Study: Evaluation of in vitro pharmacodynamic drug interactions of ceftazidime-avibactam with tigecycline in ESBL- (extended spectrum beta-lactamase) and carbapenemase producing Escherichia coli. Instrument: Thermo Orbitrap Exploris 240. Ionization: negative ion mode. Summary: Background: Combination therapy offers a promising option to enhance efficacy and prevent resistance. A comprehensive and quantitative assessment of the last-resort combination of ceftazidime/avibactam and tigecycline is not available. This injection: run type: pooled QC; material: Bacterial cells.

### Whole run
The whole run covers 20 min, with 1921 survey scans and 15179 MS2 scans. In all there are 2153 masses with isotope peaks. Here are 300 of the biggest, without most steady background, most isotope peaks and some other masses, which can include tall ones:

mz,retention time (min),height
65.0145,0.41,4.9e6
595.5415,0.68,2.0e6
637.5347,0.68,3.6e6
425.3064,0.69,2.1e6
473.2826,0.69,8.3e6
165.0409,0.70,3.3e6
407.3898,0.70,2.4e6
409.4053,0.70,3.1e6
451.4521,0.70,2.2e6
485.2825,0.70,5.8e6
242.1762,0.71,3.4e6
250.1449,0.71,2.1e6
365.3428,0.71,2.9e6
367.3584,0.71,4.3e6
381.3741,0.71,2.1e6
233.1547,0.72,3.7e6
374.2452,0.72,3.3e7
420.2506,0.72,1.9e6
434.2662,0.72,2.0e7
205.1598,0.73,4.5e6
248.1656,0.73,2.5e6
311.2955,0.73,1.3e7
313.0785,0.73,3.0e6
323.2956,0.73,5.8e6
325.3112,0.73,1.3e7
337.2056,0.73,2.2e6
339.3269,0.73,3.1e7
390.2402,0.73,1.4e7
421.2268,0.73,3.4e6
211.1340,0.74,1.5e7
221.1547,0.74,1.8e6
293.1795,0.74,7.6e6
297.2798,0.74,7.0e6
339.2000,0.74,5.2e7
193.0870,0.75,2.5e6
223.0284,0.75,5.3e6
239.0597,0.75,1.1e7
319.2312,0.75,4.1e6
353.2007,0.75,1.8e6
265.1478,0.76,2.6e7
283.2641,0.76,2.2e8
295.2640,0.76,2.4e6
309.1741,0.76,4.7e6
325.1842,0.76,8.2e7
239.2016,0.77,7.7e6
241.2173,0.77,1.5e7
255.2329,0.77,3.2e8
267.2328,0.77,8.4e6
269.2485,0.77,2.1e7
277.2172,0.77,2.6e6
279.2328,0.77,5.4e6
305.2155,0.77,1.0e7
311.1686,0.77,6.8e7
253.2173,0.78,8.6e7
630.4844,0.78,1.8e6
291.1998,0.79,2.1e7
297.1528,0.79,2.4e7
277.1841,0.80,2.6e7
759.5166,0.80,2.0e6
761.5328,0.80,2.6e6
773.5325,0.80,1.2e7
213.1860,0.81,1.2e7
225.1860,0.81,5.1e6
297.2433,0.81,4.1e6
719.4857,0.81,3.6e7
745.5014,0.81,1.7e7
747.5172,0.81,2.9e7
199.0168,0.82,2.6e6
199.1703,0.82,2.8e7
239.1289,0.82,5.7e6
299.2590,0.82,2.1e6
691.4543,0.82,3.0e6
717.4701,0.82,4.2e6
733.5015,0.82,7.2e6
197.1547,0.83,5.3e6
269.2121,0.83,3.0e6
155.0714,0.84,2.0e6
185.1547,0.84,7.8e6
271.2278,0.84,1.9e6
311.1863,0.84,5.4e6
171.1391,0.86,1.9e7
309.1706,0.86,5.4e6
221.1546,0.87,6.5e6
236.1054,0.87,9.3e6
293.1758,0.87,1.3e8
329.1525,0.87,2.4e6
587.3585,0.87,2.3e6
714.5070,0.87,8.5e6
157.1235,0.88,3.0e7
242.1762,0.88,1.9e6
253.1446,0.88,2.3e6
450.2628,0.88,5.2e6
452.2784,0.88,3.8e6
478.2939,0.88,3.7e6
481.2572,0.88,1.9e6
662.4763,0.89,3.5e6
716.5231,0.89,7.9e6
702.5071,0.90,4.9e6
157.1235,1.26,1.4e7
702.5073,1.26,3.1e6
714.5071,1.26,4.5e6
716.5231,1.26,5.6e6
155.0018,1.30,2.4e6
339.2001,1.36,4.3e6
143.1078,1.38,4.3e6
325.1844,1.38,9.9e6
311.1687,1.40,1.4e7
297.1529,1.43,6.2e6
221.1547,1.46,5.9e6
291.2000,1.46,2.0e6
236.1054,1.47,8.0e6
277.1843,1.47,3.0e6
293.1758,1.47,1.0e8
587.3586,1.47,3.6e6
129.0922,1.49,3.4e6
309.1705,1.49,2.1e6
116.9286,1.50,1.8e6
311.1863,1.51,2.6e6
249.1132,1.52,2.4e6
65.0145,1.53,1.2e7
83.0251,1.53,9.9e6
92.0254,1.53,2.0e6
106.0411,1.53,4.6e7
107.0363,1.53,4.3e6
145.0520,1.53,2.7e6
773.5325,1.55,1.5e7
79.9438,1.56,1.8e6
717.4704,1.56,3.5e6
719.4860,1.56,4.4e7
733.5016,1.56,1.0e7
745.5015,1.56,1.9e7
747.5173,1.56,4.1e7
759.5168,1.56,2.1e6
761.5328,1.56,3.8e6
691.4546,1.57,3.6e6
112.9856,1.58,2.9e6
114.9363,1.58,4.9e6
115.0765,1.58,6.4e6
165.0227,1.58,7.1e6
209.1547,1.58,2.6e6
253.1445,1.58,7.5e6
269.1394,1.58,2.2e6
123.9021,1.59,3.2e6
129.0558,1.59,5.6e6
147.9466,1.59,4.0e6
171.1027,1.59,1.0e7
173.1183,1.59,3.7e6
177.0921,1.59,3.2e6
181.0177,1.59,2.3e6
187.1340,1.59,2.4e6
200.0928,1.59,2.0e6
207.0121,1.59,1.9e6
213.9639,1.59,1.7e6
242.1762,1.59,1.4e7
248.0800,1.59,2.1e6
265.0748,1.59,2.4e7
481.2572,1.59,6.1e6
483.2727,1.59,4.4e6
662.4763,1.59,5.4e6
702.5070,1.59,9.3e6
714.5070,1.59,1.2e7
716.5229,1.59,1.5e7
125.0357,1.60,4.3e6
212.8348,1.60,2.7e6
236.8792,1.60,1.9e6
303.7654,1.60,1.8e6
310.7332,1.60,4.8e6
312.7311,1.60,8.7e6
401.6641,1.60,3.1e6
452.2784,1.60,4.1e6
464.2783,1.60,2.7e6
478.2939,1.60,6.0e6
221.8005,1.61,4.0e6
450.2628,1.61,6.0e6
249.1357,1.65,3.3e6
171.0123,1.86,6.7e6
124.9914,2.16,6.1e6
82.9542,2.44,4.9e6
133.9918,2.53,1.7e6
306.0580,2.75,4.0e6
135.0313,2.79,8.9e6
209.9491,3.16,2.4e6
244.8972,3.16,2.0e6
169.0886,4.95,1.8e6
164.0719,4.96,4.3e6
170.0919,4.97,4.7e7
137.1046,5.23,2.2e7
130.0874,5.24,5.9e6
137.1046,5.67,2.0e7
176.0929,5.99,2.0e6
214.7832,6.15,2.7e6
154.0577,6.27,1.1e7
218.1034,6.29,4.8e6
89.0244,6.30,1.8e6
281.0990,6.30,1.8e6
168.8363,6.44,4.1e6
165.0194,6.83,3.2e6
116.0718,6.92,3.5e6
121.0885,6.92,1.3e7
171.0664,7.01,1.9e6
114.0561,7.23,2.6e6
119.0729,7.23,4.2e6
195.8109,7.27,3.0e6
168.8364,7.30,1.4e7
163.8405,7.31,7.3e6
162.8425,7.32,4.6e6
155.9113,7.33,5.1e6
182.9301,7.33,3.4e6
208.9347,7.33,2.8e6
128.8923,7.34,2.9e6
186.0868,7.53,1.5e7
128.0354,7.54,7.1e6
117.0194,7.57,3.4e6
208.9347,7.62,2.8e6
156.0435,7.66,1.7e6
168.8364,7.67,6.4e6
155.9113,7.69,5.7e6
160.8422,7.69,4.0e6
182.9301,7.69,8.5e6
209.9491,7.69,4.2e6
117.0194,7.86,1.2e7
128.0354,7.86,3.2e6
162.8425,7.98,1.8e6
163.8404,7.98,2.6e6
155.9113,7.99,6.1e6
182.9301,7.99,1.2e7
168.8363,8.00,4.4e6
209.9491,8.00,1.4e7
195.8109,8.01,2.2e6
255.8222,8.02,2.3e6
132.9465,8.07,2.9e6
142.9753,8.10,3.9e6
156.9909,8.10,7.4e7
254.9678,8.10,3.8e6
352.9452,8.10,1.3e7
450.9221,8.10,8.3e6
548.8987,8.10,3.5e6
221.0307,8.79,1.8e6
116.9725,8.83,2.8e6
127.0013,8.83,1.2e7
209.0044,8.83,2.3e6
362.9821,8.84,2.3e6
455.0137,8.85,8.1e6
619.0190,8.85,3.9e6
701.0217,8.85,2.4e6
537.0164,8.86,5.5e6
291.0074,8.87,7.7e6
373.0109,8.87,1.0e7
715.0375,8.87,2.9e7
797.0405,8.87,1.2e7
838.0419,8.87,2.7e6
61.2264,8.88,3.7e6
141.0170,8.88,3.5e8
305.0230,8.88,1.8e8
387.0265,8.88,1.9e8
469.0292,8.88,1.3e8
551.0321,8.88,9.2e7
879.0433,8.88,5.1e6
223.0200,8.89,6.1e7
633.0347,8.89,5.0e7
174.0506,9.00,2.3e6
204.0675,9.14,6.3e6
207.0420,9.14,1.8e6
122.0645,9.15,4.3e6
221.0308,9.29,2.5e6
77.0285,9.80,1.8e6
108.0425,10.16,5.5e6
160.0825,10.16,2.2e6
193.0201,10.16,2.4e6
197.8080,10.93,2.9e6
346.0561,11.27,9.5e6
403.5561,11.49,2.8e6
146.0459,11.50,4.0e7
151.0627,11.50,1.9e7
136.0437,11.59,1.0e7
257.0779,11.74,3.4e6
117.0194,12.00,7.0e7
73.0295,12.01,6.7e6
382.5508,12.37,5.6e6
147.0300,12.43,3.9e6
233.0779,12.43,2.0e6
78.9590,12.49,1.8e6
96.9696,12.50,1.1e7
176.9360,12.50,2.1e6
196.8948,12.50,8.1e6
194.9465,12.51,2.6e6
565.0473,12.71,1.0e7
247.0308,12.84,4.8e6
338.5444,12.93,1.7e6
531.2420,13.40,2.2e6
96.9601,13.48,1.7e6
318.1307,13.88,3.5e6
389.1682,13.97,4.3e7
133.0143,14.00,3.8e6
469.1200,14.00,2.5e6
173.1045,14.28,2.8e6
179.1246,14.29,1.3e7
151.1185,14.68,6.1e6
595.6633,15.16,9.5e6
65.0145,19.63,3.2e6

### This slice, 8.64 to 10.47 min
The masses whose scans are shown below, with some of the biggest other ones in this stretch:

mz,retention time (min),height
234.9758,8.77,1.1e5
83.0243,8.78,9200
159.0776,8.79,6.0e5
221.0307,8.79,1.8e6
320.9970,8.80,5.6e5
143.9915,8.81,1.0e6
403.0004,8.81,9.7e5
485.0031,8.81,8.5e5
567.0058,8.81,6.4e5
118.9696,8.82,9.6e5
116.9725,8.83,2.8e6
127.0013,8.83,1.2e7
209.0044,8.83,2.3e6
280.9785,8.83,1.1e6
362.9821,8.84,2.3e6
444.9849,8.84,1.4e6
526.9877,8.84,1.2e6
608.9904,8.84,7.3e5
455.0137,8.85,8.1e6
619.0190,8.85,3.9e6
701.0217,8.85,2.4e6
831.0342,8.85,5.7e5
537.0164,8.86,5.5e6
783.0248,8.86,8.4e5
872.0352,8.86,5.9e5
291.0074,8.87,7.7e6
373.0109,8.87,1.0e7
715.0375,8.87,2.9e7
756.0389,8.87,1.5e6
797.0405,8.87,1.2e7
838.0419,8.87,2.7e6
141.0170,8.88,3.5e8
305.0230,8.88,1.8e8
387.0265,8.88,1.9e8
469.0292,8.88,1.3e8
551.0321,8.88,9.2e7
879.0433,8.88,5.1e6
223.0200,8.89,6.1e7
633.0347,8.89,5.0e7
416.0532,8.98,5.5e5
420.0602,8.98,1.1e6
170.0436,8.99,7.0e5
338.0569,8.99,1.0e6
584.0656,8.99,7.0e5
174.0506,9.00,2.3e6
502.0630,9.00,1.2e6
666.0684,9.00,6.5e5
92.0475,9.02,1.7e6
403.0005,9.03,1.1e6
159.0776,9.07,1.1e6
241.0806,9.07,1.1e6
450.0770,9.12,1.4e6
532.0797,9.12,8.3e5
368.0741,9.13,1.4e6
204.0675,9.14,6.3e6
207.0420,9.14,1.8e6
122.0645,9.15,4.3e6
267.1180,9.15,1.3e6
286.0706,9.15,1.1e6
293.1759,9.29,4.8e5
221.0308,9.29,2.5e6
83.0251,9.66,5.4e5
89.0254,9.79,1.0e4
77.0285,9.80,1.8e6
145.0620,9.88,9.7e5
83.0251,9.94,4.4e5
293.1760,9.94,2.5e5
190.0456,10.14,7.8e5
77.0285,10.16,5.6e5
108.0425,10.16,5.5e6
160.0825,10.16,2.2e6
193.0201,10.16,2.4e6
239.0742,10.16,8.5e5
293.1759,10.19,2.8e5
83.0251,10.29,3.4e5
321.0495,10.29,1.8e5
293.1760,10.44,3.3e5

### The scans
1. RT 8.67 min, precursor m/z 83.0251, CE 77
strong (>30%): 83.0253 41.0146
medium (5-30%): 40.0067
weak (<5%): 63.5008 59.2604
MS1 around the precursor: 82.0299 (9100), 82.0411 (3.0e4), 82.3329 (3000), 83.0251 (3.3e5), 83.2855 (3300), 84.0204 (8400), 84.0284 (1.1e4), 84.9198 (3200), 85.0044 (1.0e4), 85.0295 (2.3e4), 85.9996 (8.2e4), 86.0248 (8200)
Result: Ion C3H3N2O-, likely [M-H]- of C3H4N2O; structure open. (p = 0.98).
Candidates for C3H4N2O [M-H]-, with the chance of each:
  N-cyanoacetamide, CC(=O)NC#N (45%)
  not listed (55%)

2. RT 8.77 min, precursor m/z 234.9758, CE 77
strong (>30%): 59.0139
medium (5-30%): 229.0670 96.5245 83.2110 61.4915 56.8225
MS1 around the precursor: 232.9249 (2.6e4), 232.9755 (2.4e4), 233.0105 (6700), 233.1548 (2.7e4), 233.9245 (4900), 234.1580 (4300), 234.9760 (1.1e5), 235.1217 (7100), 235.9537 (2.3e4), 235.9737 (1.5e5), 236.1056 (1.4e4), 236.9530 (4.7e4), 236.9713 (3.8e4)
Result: Reads as inorganic or metal-containing ion. This scan alone may not settle the call. (p = 0.78)

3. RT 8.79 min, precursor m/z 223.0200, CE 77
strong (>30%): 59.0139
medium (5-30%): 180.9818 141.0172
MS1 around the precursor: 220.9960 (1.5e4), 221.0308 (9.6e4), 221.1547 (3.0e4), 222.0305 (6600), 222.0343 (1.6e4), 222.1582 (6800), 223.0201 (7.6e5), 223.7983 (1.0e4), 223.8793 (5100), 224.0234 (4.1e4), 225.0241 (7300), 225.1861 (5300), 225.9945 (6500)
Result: Likely salt cluster ion: C6H9O6Na2-. (p = 0.97)

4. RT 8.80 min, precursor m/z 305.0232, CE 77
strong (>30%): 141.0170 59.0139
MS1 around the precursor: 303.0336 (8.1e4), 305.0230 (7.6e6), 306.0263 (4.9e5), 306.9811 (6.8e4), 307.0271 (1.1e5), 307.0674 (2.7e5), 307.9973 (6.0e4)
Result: Likely salt cluster ion: C8H12O8Na3-. (p = 0.97)

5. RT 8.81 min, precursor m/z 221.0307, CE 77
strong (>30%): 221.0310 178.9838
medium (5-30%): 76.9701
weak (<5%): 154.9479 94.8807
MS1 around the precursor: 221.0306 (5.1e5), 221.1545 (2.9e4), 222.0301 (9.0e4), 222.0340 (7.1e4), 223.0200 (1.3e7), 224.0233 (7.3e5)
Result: Reads as inorganic or metal-containing ion. (p = 0.80)

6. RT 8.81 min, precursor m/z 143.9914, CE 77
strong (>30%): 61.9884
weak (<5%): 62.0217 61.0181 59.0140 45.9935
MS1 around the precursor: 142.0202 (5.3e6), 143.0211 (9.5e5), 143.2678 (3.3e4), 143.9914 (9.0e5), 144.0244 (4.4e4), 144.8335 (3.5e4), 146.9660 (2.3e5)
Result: Likely salt cluster ion: C2H3NO5Na-. (p = 0.97)

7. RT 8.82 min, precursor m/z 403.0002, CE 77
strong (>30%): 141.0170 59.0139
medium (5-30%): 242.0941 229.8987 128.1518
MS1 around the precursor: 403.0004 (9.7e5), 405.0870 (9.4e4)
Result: Likely salt cluster ion: C8H15O12PNa3-. (p = 0.94)

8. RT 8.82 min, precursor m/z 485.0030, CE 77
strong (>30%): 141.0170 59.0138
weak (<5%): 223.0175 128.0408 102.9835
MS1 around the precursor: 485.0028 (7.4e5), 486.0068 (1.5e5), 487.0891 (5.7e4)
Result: Likely salt cluster ion: C12H18O12Na4K-. (p = 0.81)

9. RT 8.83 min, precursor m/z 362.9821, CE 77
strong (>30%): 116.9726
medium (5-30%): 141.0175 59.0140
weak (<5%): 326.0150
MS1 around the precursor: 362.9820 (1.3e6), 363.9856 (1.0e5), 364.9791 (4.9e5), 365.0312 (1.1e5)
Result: Likely salt cluster ion: C8H12O8ClNa4-. (p = 0.97)

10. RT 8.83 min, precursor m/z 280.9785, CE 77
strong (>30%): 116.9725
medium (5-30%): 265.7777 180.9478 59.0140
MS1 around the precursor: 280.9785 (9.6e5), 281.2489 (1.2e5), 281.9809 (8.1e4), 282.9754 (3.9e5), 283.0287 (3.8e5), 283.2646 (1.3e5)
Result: Reads as inorganic or metal-containing ion. (p = 0.65)

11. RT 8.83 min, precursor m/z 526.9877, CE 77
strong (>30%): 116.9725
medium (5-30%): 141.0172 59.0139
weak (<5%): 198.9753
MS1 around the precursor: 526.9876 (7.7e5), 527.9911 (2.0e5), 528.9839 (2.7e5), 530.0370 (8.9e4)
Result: Reads as inorganic or metal-containing ion. (p = 0.80)

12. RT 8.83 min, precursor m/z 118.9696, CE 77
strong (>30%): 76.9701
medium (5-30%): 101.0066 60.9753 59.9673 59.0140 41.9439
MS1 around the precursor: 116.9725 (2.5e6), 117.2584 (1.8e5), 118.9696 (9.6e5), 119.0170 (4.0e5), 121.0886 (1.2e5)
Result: Reads as inorganic or metal-containing ion. (p = 0.80)

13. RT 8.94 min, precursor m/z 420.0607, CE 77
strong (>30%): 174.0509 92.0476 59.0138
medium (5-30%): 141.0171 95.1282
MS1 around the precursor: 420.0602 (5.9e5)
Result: C20H14F3NO4P- fits the precursor's mass; [M-H]- of C20H15F3NO4P. Structure not assigned.

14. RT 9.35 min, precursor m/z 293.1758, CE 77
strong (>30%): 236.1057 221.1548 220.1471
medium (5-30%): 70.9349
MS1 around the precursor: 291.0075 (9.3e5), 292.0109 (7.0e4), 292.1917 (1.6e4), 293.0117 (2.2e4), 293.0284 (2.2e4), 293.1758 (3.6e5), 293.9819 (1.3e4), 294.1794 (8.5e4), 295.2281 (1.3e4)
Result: Ion C17H25O4-, likely [M-H]- of C17H26O4; structure open. (p = 0.97).
Candidates for C17H26O4 [M-H]-, with the chance of each:
  CC(C)(C)C1=CC(O)(CCC(=O)O)C=C(C(C)(C)C)C1=O (36%)
  CCOC(=O)C1=CC(O)(C(C)(C)C)C(=O)C(C(C)(C)C)=C1 (4%)
  (3,5-ditert-butyl-4-hydroxyphenyl) 3-hydroxypropanoate, CC(C)(C)c1cc(OC(=O)CCO)cc(C(C)(C)C)c1O (4%)
  not listed (56%)
Annotated peaks:
  236.1057 = C13H16O4-•
  221.1548 = C14H21O2-
  220.1471 = C14H20O2-•

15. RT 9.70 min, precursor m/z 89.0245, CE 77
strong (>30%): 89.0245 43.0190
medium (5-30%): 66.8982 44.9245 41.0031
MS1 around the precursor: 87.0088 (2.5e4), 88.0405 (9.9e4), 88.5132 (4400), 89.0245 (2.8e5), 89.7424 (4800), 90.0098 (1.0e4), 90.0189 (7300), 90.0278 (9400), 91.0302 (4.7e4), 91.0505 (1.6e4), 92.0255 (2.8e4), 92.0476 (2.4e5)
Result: Composition C3H5O3-; not identified further. (p = 1.00).
Annotated peaks:
  89.0245 = C3H5O3- (precursor)
  43.0190 = C2H3O-
  41.0031 = C2HO-

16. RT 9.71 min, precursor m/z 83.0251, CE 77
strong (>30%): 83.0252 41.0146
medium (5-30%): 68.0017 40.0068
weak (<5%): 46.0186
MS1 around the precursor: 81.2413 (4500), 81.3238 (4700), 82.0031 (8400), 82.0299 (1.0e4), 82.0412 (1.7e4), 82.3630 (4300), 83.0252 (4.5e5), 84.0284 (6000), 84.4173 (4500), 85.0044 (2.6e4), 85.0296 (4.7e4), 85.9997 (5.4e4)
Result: Ion C3H3N2O-, likely [M-H]- of C3H4N2O; structure open. (p = 0.99).
Candidates for C3H4N2O [M-H]-, with the chance of each:
  N-cyanoacetamide, CC(=O)NC#N (43%)
  not listed (57%)
Annotated peaks:
  83.0252 = C3H3N2O- (precursor)
  68.0017 = C2N2O-•

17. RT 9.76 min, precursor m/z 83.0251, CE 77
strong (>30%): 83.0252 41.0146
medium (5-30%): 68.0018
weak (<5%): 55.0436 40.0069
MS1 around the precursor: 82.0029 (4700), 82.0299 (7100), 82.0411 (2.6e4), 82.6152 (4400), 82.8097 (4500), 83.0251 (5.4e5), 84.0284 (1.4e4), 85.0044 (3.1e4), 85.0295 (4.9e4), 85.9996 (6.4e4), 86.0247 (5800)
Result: Ion C3H3N2O-, likely [M-H]- of C3H4N2O; structure open. (p = 0.99).
Candidates for C3H4N2O [M-H]-, with the chance of each:
  N-cyanoacetamide, CC(=O)NC#N (43%)
  not listed (57%)
Annotated peaks:
  83.0252 = C3H3N2O- (precursor)
  68.0018 = C2N2O-•

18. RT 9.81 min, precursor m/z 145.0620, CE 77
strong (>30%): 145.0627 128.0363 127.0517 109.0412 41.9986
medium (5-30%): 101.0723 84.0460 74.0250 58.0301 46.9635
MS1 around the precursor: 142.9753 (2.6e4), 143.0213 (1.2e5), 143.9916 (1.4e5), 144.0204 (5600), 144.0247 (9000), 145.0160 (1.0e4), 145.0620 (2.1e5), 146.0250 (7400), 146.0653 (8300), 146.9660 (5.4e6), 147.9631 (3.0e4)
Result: Composition C5H9N2O3-; not identified further. (p = 1.00). Class: Carboxylic acids and derivatives.
Annotated peaks:
  145.0627 = C5H9N2O3- (precursor)
  128.0363 = C5H6NO3-
  127.0517 = C5H7N2O2-
  109.0412 = C5H5N2O-
  101.0723 = C4H9N2O-
  84.0460 = C4H6NO-
  74.0250 = C2H4NO2-
  58.0301 = C2H4NO-
  41.9986 = CNO-

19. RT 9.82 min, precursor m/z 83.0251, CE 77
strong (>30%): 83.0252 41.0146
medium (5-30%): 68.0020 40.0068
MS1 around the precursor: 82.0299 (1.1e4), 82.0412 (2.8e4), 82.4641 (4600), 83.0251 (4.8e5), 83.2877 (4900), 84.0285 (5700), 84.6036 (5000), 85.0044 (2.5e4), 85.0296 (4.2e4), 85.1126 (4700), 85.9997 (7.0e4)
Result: Ion C3H3N2O-, likely [M-H]- of C3H4N2O; structure open. (p = 0.99).
Candidates for C3H4N2O [M-H]-, with the chance of each:
  N-cyanoacetamide, CC(=O)NC#N (43%)
  not listed (57%)
Annotated peaks:
  83.0252 = C3H3N2O- (precursor)
  68.0020 = C2N2O-•

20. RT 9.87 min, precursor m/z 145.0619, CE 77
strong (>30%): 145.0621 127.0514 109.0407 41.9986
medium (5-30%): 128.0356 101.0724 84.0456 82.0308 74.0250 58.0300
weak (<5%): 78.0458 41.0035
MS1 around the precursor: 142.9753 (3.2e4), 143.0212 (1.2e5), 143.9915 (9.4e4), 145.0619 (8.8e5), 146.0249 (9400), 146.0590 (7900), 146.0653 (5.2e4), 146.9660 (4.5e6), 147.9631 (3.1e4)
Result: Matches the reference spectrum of Glutamine. Formula C5H10N2O3, ion [M-H]-, structure N=C(O)CCC(N)C(=O)O. Ambiguous: Ala-gly (CC(N)C(O)=NCC(=O)O) fits too. Compound class: Carboxylic acids and derivatives.
Annotated peaks:
  145.0621 = C5H9N2O3- (precursor)
  128.0356 = C5H6NO3-
  127.0514 = C5H7N2O2-
  109.0407 = C5H5N2O-
  101.0724 = C4H9N2O-
  84.0456 = C4H6NO-
  82.0308 = C4H4NO-
  74.0250 = C2H4NO2-
  58.0300 = C2H4NO-
  41.9986 = CNO-

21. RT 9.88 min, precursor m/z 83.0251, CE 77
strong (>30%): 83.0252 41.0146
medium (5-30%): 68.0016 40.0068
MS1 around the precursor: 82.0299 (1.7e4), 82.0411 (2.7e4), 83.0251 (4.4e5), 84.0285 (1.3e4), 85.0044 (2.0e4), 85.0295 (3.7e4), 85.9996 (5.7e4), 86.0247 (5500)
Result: Ion C3H3N2O-, likely [M-H]- of C3H4N2O; structure open. (p = 0.99).
Candidates for C3H4N2O [M-H]-, with the chance of each:
  N-cyanoacetamide, CC(=O)NC#N (43%)
  not listed (57%)
Annotated peaks:
  83.0252 = C3H3N2O- (precursor)
  68.0016 = C2N2O-•

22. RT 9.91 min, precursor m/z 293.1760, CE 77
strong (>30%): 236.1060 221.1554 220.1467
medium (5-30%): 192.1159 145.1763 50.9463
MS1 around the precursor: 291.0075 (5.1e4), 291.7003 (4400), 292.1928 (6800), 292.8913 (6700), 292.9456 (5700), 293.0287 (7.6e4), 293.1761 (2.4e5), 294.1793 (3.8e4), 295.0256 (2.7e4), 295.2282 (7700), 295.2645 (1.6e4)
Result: Formula only (level 4): ion C17H25O4-; adduct uncertain.
Annotated peaks:
  236.1060 = C13H16O4-•
  221.1554 = C14H21O2-
  220.1467 = C14H20O2-•
  192.1159 = C12H16O2-•

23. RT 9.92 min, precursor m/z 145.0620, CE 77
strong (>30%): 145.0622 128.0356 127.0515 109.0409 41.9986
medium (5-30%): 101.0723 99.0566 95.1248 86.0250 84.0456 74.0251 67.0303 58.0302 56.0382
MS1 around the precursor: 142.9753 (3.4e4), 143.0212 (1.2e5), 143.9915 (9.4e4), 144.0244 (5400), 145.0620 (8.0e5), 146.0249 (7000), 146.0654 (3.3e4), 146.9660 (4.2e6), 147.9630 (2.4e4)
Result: Composition C5H9N2O3-; not identified further. (p = 1.00).
Annotated peaks:
  145.0622 = C5H9N2O3- (precursor)
  128.0356 = C5H6NO3-
  127.0515 = C5H7N2O2-
  109.0409 = C5H5N2O-
  101.0723 = C4H9N2O-
  99.0566 = C4H7N2O-
  86.0250 = C3H4NO2-
  84.0456 = C4H6NO-
  74.0251 = C2H4NO2-
  67.0303 = C3H3N2-
  58.0302 = C2H4NO-
  41.9986 = CNO-

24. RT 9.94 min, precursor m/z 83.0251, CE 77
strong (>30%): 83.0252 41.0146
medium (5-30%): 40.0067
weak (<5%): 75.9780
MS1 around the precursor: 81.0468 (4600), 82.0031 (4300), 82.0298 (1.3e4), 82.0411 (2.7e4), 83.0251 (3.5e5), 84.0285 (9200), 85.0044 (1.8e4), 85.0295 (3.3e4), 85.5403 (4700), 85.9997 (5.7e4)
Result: Composition C3H3N2O-; not identified further. (p = 1.00).
Candidates for C3H4N2O [M-H]-, with the chance of each:
  1,3-Dihydroimidazol-2-one, O=c1[nH]cc[nH]1 (28%)
  Cyanoacetamide, N#CCC(N)=O (5%)
  4H-1,3-oxazol-5-imine, N=C1CN=CO1 (4%)
  not listed (63%)

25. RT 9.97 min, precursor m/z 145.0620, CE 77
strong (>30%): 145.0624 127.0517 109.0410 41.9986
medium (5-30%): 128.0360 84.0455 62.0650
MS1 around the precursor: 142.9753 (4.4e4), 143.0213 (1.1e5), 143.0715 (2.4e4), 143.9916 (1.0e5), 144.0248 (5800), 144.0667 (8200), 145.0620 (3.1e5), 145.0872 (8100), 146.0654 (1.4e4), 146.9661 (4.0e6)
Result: Composition C5H9N2O3-; not identified further. (p = 1.00). Class: Carboxylic acids and derivatives.
Annotated peaks:
  145.0624 = C5H9N2O3- (precursor)
  128.0360 = C5H6NO3-
  127.0517 = C5H7N2O2-
  109.0410 = C5H5N2O-
  84.0455 = C4H6NO-
  41.9986 = CNO-

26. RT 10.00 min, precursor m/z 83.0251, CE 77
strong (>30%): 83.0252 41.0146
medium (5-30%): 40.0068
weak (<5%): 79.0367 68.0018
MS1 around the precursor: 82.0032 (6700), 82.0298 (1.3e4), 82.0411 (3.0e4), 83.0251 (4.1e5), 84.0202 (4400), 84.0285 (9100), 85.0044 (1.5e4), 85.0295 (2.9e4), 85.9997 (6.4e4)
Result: Ion C3H3N2O-, likely [M-H]- of C3H4N2O; structure open. (p = 0.99).
Candidates for C3H4N2O [M-H]-, with the chance of each:
  N-cyanoacetamide, CC(=O)NC#N (43%)
  not listed (57%)
Annotated peaks:
  83.0252 = C3H3N2O- (precursor)
  68.0018 = C2N2O-•

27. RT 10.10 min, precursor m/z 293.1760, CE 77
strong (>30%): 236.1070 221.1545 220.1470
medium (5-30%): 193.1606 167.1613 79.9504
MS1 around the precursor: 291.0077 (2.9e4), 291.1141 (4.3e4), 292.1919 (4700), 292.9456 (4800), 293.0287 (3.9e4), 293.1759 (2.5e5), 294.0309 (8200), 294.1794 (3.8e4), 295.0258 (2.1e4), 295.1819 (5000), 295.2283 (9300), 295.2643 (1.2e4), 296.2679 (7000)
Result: Ion C17H25O4-, likely [M-H]- of C17H26O4; structure open. (p = 0.96).
Candidates for C17H26O4 [M-H]-, with the chance of each:
  CC(C)(C)C1=CC(O)(CCC(=O)O)C=C(C(C)(C)C)C1=O (36%)
  CCOC(=O)C1=CC(O)(C(C)(C)C)C(=O)C(C(C)(C)C)=C1 (4%)
  (3,5-ditert-butyl-4-hydroxyphenyl) 3-hydroxypropanoate, CC(C)(C)c1cc(OC(=O)CCO)cc(C(C)(C)C)c1O (4%)
  not listed (56%)
Annotated peaks:
  221.1545 = C14H21O2-
  220.1470 = C14H20O2-•
  193.1606 = C13H21O-

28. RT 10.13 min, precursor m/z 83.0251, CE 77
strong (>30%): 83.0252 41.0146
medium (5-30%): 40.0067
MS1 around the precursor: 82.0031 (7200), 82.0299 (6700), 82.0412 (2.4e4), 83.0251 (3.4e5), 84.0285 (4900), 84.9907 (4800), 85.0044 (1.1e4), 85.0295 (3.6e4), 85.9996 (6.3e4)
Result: Ion C3H3N2O-, likely [M-H]- of C3H4N2O; structure open. (p = 0.98).
Candidates for C3H4N2O [M-H]-, with the chance of each:
  N-cyanoacetamide, CC(=O)NC#N (45%)
  not listed (55%)

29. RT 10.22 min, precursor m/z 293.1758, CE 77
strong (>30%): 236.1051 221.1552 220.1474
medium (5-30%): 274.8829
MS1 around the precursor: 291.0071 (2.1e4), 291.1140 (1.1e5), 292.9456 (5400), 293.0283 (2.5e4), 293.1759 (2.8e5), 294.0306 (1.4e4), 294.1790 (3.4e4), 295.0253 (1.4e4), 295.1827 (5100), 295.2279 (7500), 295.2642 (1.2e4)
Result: Ion C17H25O4-, likely [M-H]- of C17H26O4; structure open. (p = 0.97).
Candidates for C17H26O4 [M-H]-, with the chance of each:
  CC(C)(C)C1=CC(O)(CCC(=O)O)C=C(C(C)(C)C)C1=O (36%)
  CCOC(=O)C1=CC(O)(C(C)(C)C)C(=O)C(C(C)(C)C)=C1 (4%)
  (3,5-ditert-butyl-4-hydroxyphenyl) 3-hydroxypropanoate, CC(C)(C)c1cc(OC(=O)CCO)cc(C(C)(C)C)c1O (4%)
  not listed (56%)
Annotated peaks:
  236.1051 = C13H16O4-•
  221.1552 = C14H21O2-
  220.1474 = C14H20O2-•

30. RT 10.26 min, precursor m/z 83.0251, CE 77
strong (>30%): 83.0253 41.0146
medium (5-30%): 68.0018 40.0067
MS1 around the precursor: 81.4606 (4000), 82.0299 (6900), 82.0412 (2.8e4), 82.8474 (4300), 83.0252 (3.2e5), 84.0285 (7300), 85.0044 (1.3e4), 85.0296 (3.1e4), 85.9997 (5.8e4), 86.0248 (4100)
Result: Ion C3H3N2O-, likely [M-H]- of C3H4N2O; structure open. (p = 0.99).
Candidates for C3H4N2O [M-H]-, with the chance of each:
  N-cyanoacetamide, CC(=O)NC#N (43%)
  not listed (57%)
Annotated peaks:
  83.0253 = C3H3N2O- (precursor)
  68.0018 = C2N2O-•

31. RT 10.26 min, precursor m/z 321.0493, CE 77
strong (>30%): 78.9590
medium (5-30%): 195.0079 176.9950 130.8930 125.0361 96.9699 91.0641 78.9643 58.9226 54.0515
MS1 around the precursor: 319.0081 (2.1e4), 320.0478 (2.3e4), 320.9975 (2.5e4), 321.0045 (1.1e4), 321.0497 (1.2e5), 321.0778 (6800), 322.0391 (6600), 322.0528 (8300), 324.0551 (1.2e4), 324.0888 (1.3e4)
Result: C10H15N2O8P, seen as [M-H]-. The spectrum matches Thymidine 5'-monophosphate, Cc1cn(C2CC(O)C(COP(=O)(O)O)O2)c(=O)[nH]c1=O (MSI level 2).
Annotated peaks:
  176.9950 = C5H6O5P-
  125.0361 = C5H5N2O2- from *n1cc(C)c(=O)[nH]c1=O
  96.9699 = H2O4P- dihydrogen phosphate
  78.9590 = O3P- metaphosphate

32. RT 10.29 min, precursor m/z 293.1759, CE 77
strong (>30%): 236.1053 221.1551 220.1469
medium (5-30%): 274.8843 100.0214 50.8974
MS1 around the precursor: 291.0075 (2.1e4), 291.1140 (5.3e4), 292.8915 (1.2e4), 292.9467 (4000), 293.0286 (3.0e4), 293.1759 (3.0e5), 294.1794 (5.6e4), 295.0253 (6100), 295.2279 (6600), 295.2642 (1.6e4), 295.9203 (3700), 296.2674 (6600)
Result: The ion is best explained as C17H25O4-.
Annotated peaks:
  236.1053 = C13H16O4-•
  221.1551 = C14H21O2-
  220.1469 = C14H20O2-•

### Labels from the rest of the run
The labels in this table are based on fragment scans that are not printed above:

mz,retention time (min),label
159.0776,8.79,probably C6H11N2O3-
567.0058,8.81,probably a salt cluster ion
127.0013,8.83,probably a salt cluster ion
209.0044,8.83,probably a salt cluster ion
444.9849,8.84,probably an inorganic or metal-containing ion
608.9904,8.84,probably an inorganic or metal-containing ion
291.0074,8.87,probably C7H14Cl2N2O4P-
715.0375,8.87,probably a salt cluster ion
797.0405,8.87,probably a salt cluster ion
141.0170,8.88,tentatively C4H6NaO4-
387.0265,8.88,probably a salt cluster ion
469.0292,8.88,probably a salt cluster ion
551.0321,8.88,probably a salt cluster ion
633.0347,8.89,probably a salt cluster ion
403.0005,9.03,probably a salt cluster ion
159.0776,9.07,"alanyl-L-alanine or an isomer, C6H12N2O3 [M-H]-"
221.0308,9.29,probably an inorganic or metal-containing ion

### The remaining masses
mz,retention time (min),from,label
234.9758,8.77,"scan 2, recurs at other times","probably an inorganic or metal-containing ion (perhaps background, or a peak's tail)"
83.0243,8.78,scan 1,probably C3H4N2O [M-H]-
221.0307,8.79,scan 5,probably an inorganic or metal-containing ion
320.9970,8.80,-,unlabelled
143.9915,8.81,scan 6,probably a salt cluster ion
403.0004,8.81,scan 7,probably a salt cluster ion
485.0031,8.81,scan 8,probably a salt cluster ion
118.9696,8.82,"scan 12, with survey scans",probably an isotope peak of 116.9725
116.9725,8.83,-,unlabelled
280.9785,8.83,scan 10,probably an inorganic or metal-containing ion
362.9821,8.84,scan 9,probably a salt cluster ion
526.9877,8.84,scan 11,probably an inorganic or metal-containing ion
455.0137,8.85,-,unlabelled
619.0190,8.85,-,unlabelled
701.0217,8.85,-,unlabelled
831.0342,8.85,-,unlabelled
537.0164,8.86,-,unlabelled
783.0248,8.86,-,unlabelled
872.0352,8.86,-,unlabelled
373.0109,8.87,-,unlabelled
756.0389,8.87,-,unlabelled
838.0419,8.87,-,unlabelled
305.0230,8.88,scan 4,probably a salt cluster ion
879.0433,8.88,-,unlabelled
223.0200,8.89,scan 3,probably a salt cluster ion
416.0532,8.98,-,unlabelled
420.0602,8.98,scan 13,probably C20H15F3NO4P [M-H]-
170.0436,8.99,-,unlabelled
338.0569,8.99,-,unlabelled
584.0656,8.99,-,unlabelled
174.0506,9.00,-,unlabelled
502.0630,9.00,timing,probably [M-H+CH3COONa]- of the molecule that gives 420.0602 (C20H15F3NO4P)
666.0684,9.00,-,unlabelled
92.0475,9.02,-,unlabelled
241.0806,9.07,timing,probably [M-H+CH3COONa]- of the molecule that gives 159.0776 (alanyl-L-alanine or an isomer)
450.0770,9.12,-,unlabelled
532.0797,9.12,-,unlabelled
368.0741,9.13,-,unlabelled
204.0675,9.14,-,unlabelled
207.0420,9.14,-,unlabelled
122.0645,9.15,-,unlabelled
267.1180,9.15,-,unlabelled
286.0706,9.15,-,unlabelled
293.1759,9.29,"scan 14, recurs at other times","probably C17H26O4 [M-H]- (perhaps background, or a peak's tail)"
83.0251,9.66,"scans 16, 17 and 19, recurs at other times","probably C3H4N2O [M-H]- (perhaps background, or a peak's tail)"
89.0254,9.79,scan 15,C3H5O3-
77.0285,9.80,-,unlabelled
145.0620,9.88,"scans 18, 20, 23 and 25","putatively Glutamine or an isomer, C5H10N2O3 [M-H]-"
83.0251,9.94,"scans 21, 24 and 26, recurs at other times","probably C3H4N2O [M-H]- (perhaps background, or a peak's tail)"
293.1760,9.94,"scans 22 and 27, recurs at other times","probably C17H26O4 [M-H]- (perhaps background, or a peak's tail)"
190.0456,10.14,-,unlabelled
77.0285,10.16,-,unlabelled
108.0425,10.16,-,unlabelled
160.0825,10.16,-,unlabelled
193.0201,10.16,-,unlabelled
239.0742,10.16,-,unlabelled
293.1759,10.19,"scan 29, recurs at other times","probably C17H26O4 [M-H]- (perhaps background, or a peak's tail)"
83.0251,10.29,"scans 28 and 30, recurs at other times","probably C3H4N2O [M-H]- (perhaps background, or a peak's tail)"
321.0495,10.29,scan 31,"putatively Thymidine 5'-monophosphate, C10H15N2O8P [M-H]-"
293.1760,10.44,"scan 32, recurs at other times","C17H25O4- (perhaps background, or a peak's tail)"

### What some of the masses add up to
- At 8.98 min, 2 masses probably come from one molecule, C20H15F3NO4P: 420.0602 [M-H]- and 502.0630 [M-H+CH3COONa]-.
- At 9.07 min, 2 masses probably come from one molecule, alanyl-L-alanine or an isomer (C6H12N2O3): 159.0776 [M-H]- and 241.0806 [M-H+CH3COONa]-.